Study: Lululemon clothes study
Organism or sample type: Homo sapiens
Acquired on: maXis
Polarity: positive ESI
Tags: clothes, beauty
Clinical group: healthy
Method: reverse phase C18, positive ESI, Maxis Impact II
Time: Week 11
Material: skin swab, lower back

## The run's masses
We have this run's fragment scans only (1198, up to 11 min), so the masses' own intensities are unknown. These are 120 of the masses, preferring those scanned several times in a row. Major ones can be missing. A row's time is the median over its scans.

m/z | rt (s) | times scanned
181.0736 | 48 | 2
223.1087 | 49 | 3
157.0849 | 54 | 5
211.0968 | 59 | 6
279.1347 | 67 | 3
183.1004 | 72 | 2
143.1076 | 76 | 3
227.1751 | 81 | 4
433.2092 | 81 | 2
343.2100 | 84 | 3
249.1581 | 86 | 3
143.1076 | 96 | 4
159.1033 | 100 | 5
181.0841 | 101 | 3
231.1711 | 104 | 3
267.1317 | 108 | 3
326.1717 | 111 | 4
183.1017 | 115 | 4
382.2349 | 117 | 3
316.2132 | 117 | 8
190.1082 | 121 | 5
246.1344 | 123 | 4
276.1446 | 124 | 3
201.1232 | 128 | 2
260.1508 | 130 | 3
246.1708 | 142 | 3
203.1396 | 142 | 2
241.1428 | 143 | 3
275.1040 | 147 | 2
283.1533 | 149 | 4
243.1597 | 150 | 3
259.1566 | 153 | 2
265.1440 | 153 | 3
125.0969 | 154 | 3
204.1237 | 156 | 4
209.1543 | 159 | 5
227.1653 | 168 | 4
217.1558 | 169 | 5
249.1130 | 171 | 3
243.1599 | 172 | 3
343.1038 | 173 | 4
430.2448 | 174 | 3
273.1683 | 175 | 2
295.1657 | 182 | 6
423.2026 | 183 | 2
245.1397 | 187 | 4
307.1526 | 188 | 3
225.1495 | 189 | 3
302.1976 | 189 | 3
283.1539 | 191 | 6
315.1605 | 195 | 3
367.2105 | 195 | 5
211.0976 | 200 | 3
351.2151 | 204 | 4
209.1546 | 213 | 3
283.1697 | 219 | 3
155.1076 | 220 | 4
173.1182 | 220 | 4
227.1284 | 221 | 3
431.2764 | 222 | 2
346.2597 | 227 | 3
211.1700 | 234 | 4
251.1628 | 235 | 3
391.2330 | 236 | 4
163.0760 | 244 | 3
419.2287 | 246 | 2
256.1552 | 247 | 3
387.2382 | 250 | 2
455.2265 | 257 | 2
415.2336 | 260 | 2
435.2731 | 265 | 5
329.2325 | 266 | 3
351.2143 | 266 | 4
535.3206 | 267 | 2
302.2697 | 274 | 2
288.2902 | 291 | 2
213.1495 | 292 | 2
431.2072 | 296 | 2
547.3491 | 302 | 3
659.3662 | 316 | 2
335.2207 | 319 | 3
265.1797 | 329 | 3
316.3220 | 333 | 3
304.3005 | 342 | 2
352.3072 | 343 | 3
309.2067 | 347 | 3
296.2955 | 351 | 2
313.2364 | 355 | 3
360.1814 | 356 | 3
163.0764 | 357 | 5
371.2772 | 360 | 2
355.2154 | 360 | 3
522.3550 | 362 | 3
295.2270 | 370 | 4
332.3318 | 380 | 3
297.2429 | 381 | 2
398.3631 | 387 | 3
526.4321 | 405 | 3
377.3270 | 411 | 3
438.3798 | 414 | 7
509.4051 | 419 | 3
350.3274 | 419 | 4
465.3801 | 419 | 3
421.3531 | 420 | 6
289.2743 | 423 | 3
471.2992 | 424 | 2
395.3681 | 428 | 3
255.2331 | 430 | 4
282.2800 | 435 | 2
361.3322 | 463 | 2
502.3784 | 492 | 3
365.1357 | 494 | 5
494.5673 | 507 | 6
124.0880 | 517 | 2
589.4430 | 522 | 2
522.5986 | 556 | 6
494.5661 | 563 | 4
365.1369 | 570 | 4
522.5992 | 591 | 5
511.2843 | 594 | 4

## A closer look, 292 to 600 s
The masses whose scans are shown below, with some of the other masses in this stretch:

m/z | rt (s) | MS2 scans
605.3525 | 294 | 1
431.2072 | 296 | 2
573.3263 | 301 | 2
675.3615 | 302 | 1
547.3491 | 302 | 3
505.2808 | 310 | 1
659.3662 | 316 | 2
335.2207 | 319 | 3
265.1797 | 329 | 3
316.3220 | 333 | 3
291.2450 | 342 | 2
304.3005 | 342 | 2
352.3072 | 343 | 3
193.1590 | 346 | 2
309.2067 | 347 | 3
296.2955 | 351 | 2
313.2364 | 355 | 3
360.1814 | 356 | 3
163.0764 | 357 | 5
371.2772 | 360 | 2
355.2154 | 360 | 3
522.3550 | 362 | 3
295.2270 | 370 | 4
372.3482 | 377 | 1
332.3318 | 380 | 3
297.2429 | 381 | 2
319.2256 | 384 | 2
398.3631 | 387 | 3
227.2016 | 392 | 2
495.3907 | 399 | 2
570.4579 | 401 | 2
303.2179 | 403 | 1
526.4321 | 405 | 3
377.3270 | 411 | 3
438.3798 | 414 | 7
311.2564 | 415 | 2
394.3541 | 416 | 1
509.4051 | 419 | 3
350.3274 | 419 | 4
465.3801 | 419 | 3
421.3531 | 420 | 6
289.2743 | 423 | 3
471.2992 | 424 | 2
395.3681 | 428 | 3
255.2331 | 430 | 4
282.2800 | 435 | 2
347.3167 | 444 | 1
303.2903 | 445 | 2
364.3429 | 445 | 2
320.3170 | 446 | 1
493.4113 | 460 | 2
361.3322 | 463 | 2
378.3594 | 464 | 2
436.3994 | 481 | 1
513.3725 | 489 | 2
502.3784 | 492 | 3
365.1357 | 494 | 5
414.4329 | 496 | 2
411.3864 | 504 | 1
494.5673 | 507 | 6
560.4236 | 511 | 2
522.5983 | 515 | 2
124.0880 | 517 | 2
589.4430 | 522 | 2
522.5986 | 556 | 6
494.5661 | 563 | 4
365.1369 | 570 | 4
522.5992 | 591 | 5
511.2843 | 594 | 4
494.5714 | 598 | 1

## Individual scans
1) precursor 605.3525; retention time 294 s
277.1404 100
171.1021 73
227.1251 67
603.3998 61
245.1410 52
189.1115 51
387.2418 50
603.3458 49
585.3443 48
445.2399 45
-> Mass differences fit HF to 585.3443. Tentative formulas, best first: C31H49N4O8+, score 0.14.

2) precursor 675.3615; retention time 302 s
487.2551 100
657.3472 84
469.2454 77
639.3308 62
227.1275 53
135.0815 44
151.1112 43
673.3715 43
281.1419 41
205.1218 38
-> Formula only (level 4): C40H48F2N2O5, [M+H]+.
Peaks: 657.3472 C40H47F2N2O4+ loss of H2O

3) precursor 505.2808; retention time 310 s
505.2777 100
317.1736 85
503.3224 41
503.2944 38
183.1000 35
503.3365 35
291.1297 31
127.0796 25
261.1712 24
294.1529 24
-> No annotation.

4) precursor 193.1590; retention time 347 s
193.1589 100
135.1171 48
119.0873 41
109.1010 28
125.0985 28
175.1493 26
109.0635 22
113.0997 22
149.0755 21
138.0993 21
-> The ion is C13H21O+.

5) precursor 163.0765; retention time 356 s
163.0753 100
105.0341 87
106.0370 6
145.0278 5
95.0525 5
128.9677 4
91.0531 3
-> The ion is C10H11O2+.
Peaks: 105.0341 C7H5O+ loss of C3H6O | 163.0753 precursor
Candidates, with the chance of each: Allyl benzoate, C=CCOC(=O)c1ccccc1 as [M+H]+: 0.37 | Benzoylacetone, CC(=O)CC(=O)c1ccccc1 as [M+H]+: 0.11 | 3-hydroxypropyl benzoate, O=C(OCCCO)c1ccccc1 as [M+H-H2O]+: 0.06 | other: 0.46

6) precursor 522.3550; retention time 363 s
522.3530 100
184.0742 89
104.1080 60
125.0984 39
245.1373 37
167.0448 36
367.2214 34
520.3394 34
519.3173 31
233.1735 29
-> [M+H]+ of LPC 18:1, C26H52NO7P (rule-based lipid annotation). The chain is known only by its carbons and double bonds.
Peaks: 104.1080 C5H14NO+ | 233.1735 C12H25O4+ | 367.2214 C17H36O6P+ loss of C9H17NO | 522.3530 precursor

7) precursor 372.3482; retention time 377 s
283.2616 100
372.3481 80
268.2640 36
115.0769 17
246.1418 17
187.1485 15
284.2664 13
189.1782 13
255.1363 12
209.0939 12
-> Tentative composition C22H46NO3+.
Peaks: 115.0769 C6H11O2+ | 187.1485 C14H19+ | 268.2640 C17H34NO+ loss of C5H12O2 | 283.2616 C18H35O2+ loss of C4H11NO | 372.3481 precursor

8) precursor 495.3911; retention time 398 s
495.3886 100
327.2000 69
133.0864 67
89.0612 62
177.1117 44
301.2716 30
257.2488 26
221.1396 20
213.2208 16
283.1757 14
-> Ion C26H55O8+, likely [M+H]+ of C26H54O8; structure open. Class: Organooxygen compounds.
Peaks: 89.0612 C4H9O2+ | 133.0864 C6H13O3+ | 177.1117 C8H17O4+ | 213.2208 C14H29O+ | 221.1396 C10H21O5+ | 257.2488 C16H33O2+ | 283.1757 C12H27O7+ | 301.2716 C18H37O3+ loss of C8H18O5 | 327.2000 C14H31O8+ loss of C12H24 | 495.3886 precursor
Candidates for C26H54O8 [M+H]+, with the chance of each: Dodecylheptaglycol, CCCCCCCCCCCCOCCOCCOCCOCCOCCOCCOCCO: 0.48 | other: 0.52

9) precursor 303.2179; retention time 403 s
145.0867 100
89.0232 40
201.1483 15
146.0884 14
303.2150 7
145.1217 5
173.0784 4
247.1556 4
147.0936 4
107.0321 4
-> Ion C16H31O5+, likely [M+H]+ of C16H30O5; structure open.
Peaks: 89.0232 C3H5O3+ | 145.0867 C7H13O3+ loss of C9H18O2 | 145.1217 C8H17O2+ loss of C8H14O3 | 201.1483 C11H21O3+ loss of C5H10O2 | 247.1556 C12H23O5+ loss of C4H8 | 303.2150 precursor
Candidates for C16H30O5 [M+H]+, with the chance of each: dibutyl 2-butoxybutanedioate, CCCCOC(=O)CC(OCCCC)C(=O)OCCCC: 0.50 | bis(2-methylpropyl) 2-(2-methylpropoxy)butanedioate, CC(C)COC(=O)CC(OCC(C)C)C(=O)OCC(C)C: 0.15 | other: 0.35

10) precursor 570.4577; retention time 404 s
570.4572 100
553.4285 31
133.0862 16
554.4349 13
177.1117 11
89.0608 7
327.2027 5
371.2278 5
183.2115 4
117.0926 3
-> Ion C29H64NO9+, likely [M+NH4]+ of C29H60O9; structure open.
Peaks: 89.0608 C4H9O2+ | 117.0926 C6H13O2+ | 133.0862 C6H13O3+ | 177.1117 C8H17O4+ | 183.2115 C13H27+ | 327.2027 C14H31O8+ | 371.2278 C16H35O9+ loss of C13H29N | 553.4285 C29H61O9+ loss of NH3 | 570.4572 precursor
Candidates for C29H60O9 [M+NH4]+, with the chance of each: CCCCCCCCCCCCCOCCOCCOCCOCCOCCOCCOCCOCCO: 0.33 | CC(C)CCCCCCCCCCOCCOCCOCCOCCOCCOCCOCCOCCO: 0.07 | other: 0.60

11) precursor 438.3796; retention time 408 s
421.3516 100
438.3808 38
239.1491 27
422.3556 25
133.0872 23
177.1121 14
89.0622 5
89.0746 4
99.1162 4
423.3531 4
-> Ion C23H52NO6+, likely [M+NH4]+ of C23H48O6; structure open.
Peaks: 99.1162 C7H15+ | 239.1491 C10H23O6+ loss of C13H29N | 421.3516 C23H49O6+ loss of NH3 | 438.3808 precursor
Candidates for C23H48O6 [M+NH4]+, with the chance of each: 2-[2-[2-[2-(2-tridecoxyethoxy)ethoxy]ethoxy]ethoxy]ethanol, CCCCCCCCCCCCCOCCOCCOCCOCCOCCO: 0.37 | CCCCCCCCCCC(C)COCCOCCOCCOCCOCCO (in silico): 0.03 | other: 0.60

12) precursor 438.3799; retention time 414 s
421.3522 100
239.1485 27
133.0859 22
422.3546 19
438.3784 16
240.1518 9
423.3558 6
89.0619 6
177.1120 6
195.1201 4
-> Ion C23H52NO6+, likely [M+NH4]+ of C23H48O6; structure open.
Peaks: 239.1485 C10H23O6+ loss of C13H29N | 421.3522 C23H49O6+ loss of NH3 | 438.3784 precursor
Candidates for C23H48O6 [M+NH4]+, with the chance of each: 2-[2-[2-[2-(2-tridecoxyethoxy)ethoxy]ethoxy]ethoxy]ethanol, CCCCCCCCCCCCCOCCOCCOCCOCCOCCO: 0.37 | CCCCCCCCCCC(C)COCCOCCOCCOCCOCCO (in silico): 0.03 | other: 0.60

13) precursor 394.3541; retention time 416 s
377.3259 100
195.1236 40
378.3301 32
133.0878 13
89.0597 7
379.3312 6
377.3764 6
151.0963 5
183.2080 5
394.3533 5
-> Ion C21H48NO5+, likely [M+NH4]+ of C21H44O5; structure open. Class: Organooxygen compounds.
Peaks: 151.0963 C6H15O4+ | 195.1236 C8H19O5+ loss of C13H29N | 377.3259 C21H45O5+ loss of NH3
Candidates for C21H44O5 [M+NH4]+, with the chance of each: 2-[2-[2-(2-tridecoxyethoxy)ethoxy]ethoxy]ethanol, CCCCCCCCCCCCCOCCOCCOCCOCCO: 0.24 | 2-[2-[2-[2-(11-methyldodecoxy)ethoxy]ethoxy]ethoxy]ethanol, CC(C)CCCCCCCCCCOCCOCCOCCOCCO: 0.10 | CCCCCCCCCC(C)CCOCCOCCOCCOCCO (in silico): 0.03 | other: 0.63

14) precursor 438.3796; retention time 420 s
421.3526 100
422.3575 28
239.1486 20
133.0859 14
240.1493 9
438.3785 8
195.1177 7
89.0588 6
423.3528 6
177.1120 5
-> Ion C23H52NO6+, likely [M+NH4]+ of C23H48O6; structure open.
Peaks: 239.1486 C10H23O6+ loss of C13H29N | 421.3526 C23H49O6+ loss of NH3 | 438.3785 precursor
Candidates for C23H48O6 [M+NH4]+, with the chance of each: 2-[2-[2-[2-(2-tridecoxyethoxy)ethoxy]ethoxy]ethoxy]ethanol, CCCCCCCCCCCCCOCCOCCOCCOCCOCCO: 0.37 | CCCCCCCCCCC(C)COCCOCCOCCOCCOCCO (in silico): 0.03 | other: 0.60

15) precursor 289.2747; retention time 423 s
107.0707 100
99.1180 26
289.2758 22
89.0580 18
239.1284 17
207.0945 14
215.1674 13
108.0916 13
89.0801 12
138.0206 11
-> Ion C17H37O3+, likely [M+H]+ of C17H36O3; structure open.
Peaks: 99.1180 C7H15+ loss of C10H22O3 | 107.0707 C4H11O3+ loss of C13H26 | 289.2758 precursor
Candidates for C17H36O3 [M+H]+, with the chance of each: 2-(2-tridecoxyethoxy)ethanol, CCCCCCCCCCCCCOCCOCCO: 0.39 | 2-[2-(11-methyldodecoxy)ethoxy]ethanol, CC(C)CCCCCCCCCCOCCOCCO: 0.04 | other: 0.57

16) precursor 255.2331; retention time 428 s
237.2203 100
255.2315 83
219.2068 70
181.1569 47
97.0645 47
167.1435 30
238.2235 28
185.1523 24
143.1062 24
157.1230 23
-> The ion is C16H31O2+.
Peaks: 97.0645 C6H9O+ loss of C10H22O | 143.1062 C8H15O2+ loss of C8H16 | 157.1230 C9H17O2+ loss of C7H14 | 167.1435 C11H19O+ loss of C5H12O | 181.1569 C12H21O+ loss of C4H10O | 185.1523 C11H21O2+ loss of C5H10 | 237.2203 C16H29O+ loss of H2O | 255.2315 precursor

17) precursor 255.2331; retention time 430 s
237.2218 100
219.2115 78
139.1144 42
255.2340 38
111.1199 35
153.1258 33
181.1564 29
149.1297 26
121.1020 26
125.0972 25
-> The ion is C16H31O2+.
Peaks: 121.1020 C9H13+ | 125.0972 C8H13O+ loss of C8H18O | 153.1258 C10H17O+ loss of C6H14O | 219.2115 C16H27+ loss of 2 H2O | 237.2218 C16H29O+ loss of H2O | 255.2340 precursor

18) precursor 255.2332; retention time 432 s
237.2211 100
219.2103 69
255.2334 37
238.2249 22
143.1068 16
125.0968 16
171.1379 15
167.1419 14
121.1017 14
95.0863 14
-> The ion is C16H31O2+.
Peaks: 95.0863 C7H11+ loss of C9H20O2 | 121.1017 C9H13+ | 125.0968 C8H13O+ loss of C8H18O | 143.1068 C8H15O2+ loss of C8H16 | 167.1419 C11H19O+ loss of C5H12O | 171.1379 C10H19O2+ loss of C6H12 | 219.2103 C16H27+ loss of 2 H2O | 237.2211 C16H29O+ loss of H2O | 255.2334 precursor

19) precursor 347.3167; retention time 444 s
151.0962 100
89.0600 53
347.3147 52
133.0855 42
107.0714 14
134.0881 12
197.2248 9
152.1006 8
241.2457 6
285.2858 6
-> The ion is C20H43O4+.
Peaks: 107.0714 C4H11O3+ | 151.0962 C6H15O4+ loss of C14H28 | 197.2248 C14H29+ loss of C6H14O4 | 347.3147 precursor

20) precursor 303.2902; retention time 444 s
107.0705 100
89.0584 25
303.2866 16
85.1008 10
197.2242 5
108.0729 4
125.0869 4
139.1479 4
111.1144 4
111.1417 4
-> Ion C18H39O3+, likely [M+H]+ of C18H38O3; structure open.
Peaks: 85.1008 C6H13+ | 107.0705 C4H11O3+ loss of C14H28 | 139.1479 C10H19+ | 197.2242 C14H29+ loss of C4H10O3 | 303.2866 precursor
Candidates for C18H38O3 [M+H]+, with the chance of each: 2-(2-tetradecoxyethoxy)ethanol, CCCCCCCCCCCCCCOCCOCCO: 0.52 | other: 0.48

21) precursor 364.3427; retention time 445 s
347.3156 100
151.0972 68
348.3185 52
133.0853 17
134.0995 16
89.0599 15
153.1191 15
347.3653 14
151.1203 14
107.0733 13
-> The ion is C20H46NO4+. Another ion of the same compound would help confirm this.
Peaks: 151.0972 C6H15O4+ | 347.3156 C20H43O4+ loss of NH3

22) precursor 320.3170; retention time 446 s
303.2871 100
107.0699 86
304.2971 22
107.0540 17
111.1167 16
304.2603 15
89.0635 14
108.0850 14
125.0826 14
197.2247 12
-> Elutes with scan 20, and the two masses fit one molecule, C18H38O3, as [M+H]+ there and [M+NH4]+ here. Tentatively 2-(2-tetradecoxyethoxy)ethanol, CCCCCCCCCCCCCCOCCOCCO or a related isomer (C18H38O3, [M+NH4]+). This scan alone may not settle the call.
Peaks: 107.0699 C4H11O3+ | 111.1167 C8H15+ | 303.2871 C18H39O3+ loss of NH3

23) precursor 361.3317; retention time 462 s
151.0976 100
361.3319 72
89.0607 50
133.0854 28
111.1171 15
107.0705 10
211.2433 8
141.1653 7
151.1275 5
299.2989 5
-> The ion is C21H45O4+.
Peaks: 107.0705 C4H11O3+ | 111.1171 C8H15+ | 141.1653 C10H21+ | 151.0976 C6H15O4+ | 211.2433 C15H31+ loss of C6H14O4 | 361.3319 precursor

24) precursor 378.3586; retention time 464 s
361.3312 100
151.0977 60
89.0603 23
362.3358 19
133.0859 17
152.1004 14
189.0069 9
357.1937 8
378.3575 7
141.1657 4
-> Tentatively 2-[2-(2-pentadecoxyethoxy)ethoxy]ethanol, CCCCCCCCCCCCCCCOCCOCCOCCO or a related isomer (C21H44O4, [M+NH4]+).
Peaks: 151.0977 C6H15O4+ | 361.3312 C21H45O4+ loss of NH3 | 378.3575 precursor

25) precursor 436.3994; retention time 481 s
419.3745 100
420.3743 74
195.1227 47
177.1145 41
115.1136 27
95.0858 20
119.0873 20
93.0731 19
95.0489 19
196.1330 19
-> Mass differences fit NH3 to 419.3745. Small ions: 115.1136 C7H15O+.

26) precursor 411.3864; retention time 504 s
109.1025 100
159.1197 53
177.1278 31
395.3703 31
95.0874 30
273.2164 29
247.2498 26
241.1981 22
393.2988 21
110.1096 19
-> Small ions: 109.1025 C8H13+, 95.0874 C7H11+.

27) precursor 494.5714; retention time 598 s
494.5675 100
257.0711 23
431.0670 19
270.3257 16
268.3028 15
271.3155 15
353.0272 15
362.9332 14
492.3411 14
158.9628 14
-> Tentative composition C34H72N+. This scan alone may not settle the call. Much of the strong signal is not assigned to this ion.

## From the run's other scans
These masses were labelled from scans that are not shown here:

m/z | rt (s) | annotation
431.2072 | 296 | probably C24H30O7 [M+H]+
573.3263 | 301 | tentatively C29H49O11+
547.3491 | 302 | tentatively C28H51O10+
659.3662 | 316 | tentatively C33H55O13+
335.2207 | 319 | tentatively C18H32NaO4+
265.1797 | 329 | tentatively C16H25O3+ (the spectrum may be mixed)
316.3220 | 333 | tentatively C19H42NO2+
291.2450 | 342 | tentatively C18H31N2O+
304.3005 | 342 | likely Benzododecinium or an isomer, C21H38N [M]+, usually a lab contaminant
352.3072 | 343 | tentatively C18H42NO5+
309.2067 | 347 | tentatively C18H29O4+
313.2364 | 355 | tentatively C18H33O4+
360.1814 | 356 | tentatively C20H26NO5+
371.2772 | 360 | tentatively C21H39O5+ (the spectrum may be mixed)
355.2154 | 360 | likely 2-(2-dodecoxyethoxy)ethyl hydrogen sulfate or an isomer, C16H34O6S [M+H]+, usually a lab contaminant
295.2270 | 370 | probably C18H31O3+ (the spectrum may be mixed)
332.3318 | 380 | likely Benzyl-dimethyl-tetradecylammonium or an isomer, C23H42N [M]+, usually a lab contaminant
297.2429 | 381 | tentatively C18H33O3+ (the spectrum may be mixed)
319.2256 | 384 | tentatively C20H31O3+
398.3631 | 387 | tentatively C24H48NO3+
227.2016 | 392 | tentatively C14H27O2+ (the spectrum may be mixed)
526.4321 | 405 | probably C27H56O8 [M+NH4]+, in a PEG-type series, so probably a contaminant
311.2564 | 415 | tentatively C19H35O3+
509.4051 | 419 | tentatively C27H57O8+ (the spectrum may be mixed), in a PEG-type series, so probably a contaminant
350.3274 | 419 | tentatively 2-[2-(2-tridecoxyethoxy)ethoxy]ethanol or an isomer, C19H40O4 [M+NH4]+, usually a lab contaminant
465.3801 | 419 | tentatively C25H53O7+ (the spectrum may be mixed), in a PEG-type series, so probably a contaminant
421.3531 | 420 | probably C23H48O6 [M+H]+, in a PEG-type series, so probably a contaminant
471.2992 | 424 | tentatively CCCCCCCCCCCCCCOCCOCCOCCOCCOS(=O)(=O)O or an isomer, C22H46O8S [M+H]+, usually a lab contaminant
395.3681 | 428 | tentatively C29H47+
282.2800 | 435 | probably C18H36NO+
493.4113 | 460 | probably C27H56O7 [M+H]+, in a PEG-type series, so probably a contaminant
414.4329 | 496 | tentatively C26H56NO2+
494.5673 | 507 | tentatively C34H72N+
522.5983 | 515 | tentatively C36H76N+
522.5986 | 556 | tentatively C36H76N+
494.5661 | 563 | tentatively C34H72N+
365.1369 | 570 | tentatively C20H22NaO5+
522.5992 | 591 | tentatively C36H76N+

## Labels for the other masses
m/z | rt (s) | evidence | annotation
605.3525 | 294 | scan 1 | not assigned
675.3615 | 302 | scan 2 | probably C40H48F2N2O5 [M+H]+
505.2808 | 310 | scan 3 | not assigned
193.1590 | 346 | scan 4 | probably C13H21O+
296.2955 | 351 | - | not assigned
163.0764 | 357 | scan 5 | C10H11O2+
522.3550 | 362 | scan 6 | LPC 18:1, C26H52NO7P [M+H]+
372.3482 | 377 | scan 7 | tentatively C22H46NO3+
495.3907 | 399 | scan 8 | probably C26H54O8 [M+H]+
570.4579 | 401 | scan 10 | probably C29H60O9 [M+NH4]+, in a PEG-type series, so probably a contaminant
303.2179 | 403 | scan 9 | probably C16H30O5 [M+H]+
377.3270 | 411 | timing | probably [M+H]+ of the molecule that gives 394.3541 (C21H44O5), in a PEG-type series, so probably a contaminant
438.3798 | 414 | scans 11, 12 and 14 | probably C23H48O6 [M+NH4]+, in a PEG-type series, so probably a contaminant
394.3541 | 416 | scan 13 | probably C21H44O5 [M+NH4]+, in a PEG-type series, so probably a contaminant
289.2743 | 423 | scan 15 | probably C17H36O3 [M+H]+, in a PEG-type series, so probably a contaminant
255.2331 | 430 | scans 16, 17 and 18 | C16H31O2+
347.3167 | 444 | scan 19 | C20H43O4+
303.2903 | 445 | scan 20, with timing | probably [M+H]+ of the molecule that gives 320.3170 (tentatively 2-(2-tetradecoxyethoxy)ethanol or an isomer), usually a lab contaminant
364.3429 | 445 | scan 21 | probably C20H46NO4+
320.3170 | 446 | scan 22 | tentatively 2-(2-tetradecoxyethoxy)ethanol or an isomer, C18H38O3 [M+NH4]+, usually a lab contaminant
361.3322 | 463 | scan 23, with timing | probably [M+H]+ of the molecule that gives 378.3594 (tentatively 2-[2-(2-pentadecoxyethoxy)ethoxy]ethanol or an isomer), usually a lab contaminant
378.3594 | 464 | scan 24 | tentatively 2-[2-(2-pentadecoxyethoxy)ethoxy]ethanol or an isomer, C21H44O4 [M+NH4]+, usually a lab contaminant
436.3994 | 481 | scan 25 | not assigned
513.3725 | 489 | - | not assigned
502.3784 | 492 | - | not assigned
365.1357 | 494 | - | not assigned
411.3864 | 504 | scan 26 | not assigned
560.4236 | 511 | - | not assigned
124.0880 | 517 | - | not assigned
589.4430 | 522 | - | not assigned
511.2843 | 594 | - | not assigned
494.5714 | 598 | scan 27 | tentatively C34H72N+ (the spectrum may be mixed)

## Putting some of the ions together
- At 416 s, 2 masses probably come from one molecule, C21H44O5, in a PEG-type series, so probably a contaminant: 394.3541 [M+NH4]+ and 377.3270 [M+H]+.
- At 446 s, 2 masses probably come from one molecule, tentatively 2-(2-tetradecoxyethoxy)ethanol or an isomer (C18H38O3), usually a lab contaminant: 320.3170 [M+NH4]+ and 303.2903 [M+H]+.
- At 464 s, 2 masses probably come from one molecule, tentatively 2-[2-(2-pentadecoxyethoxy)ethoxy]ethanol or an isomer (C21H44O4), usually a lab contaminant: 378.3594 [M+NH4]+ and 361.3322 [M+H]+.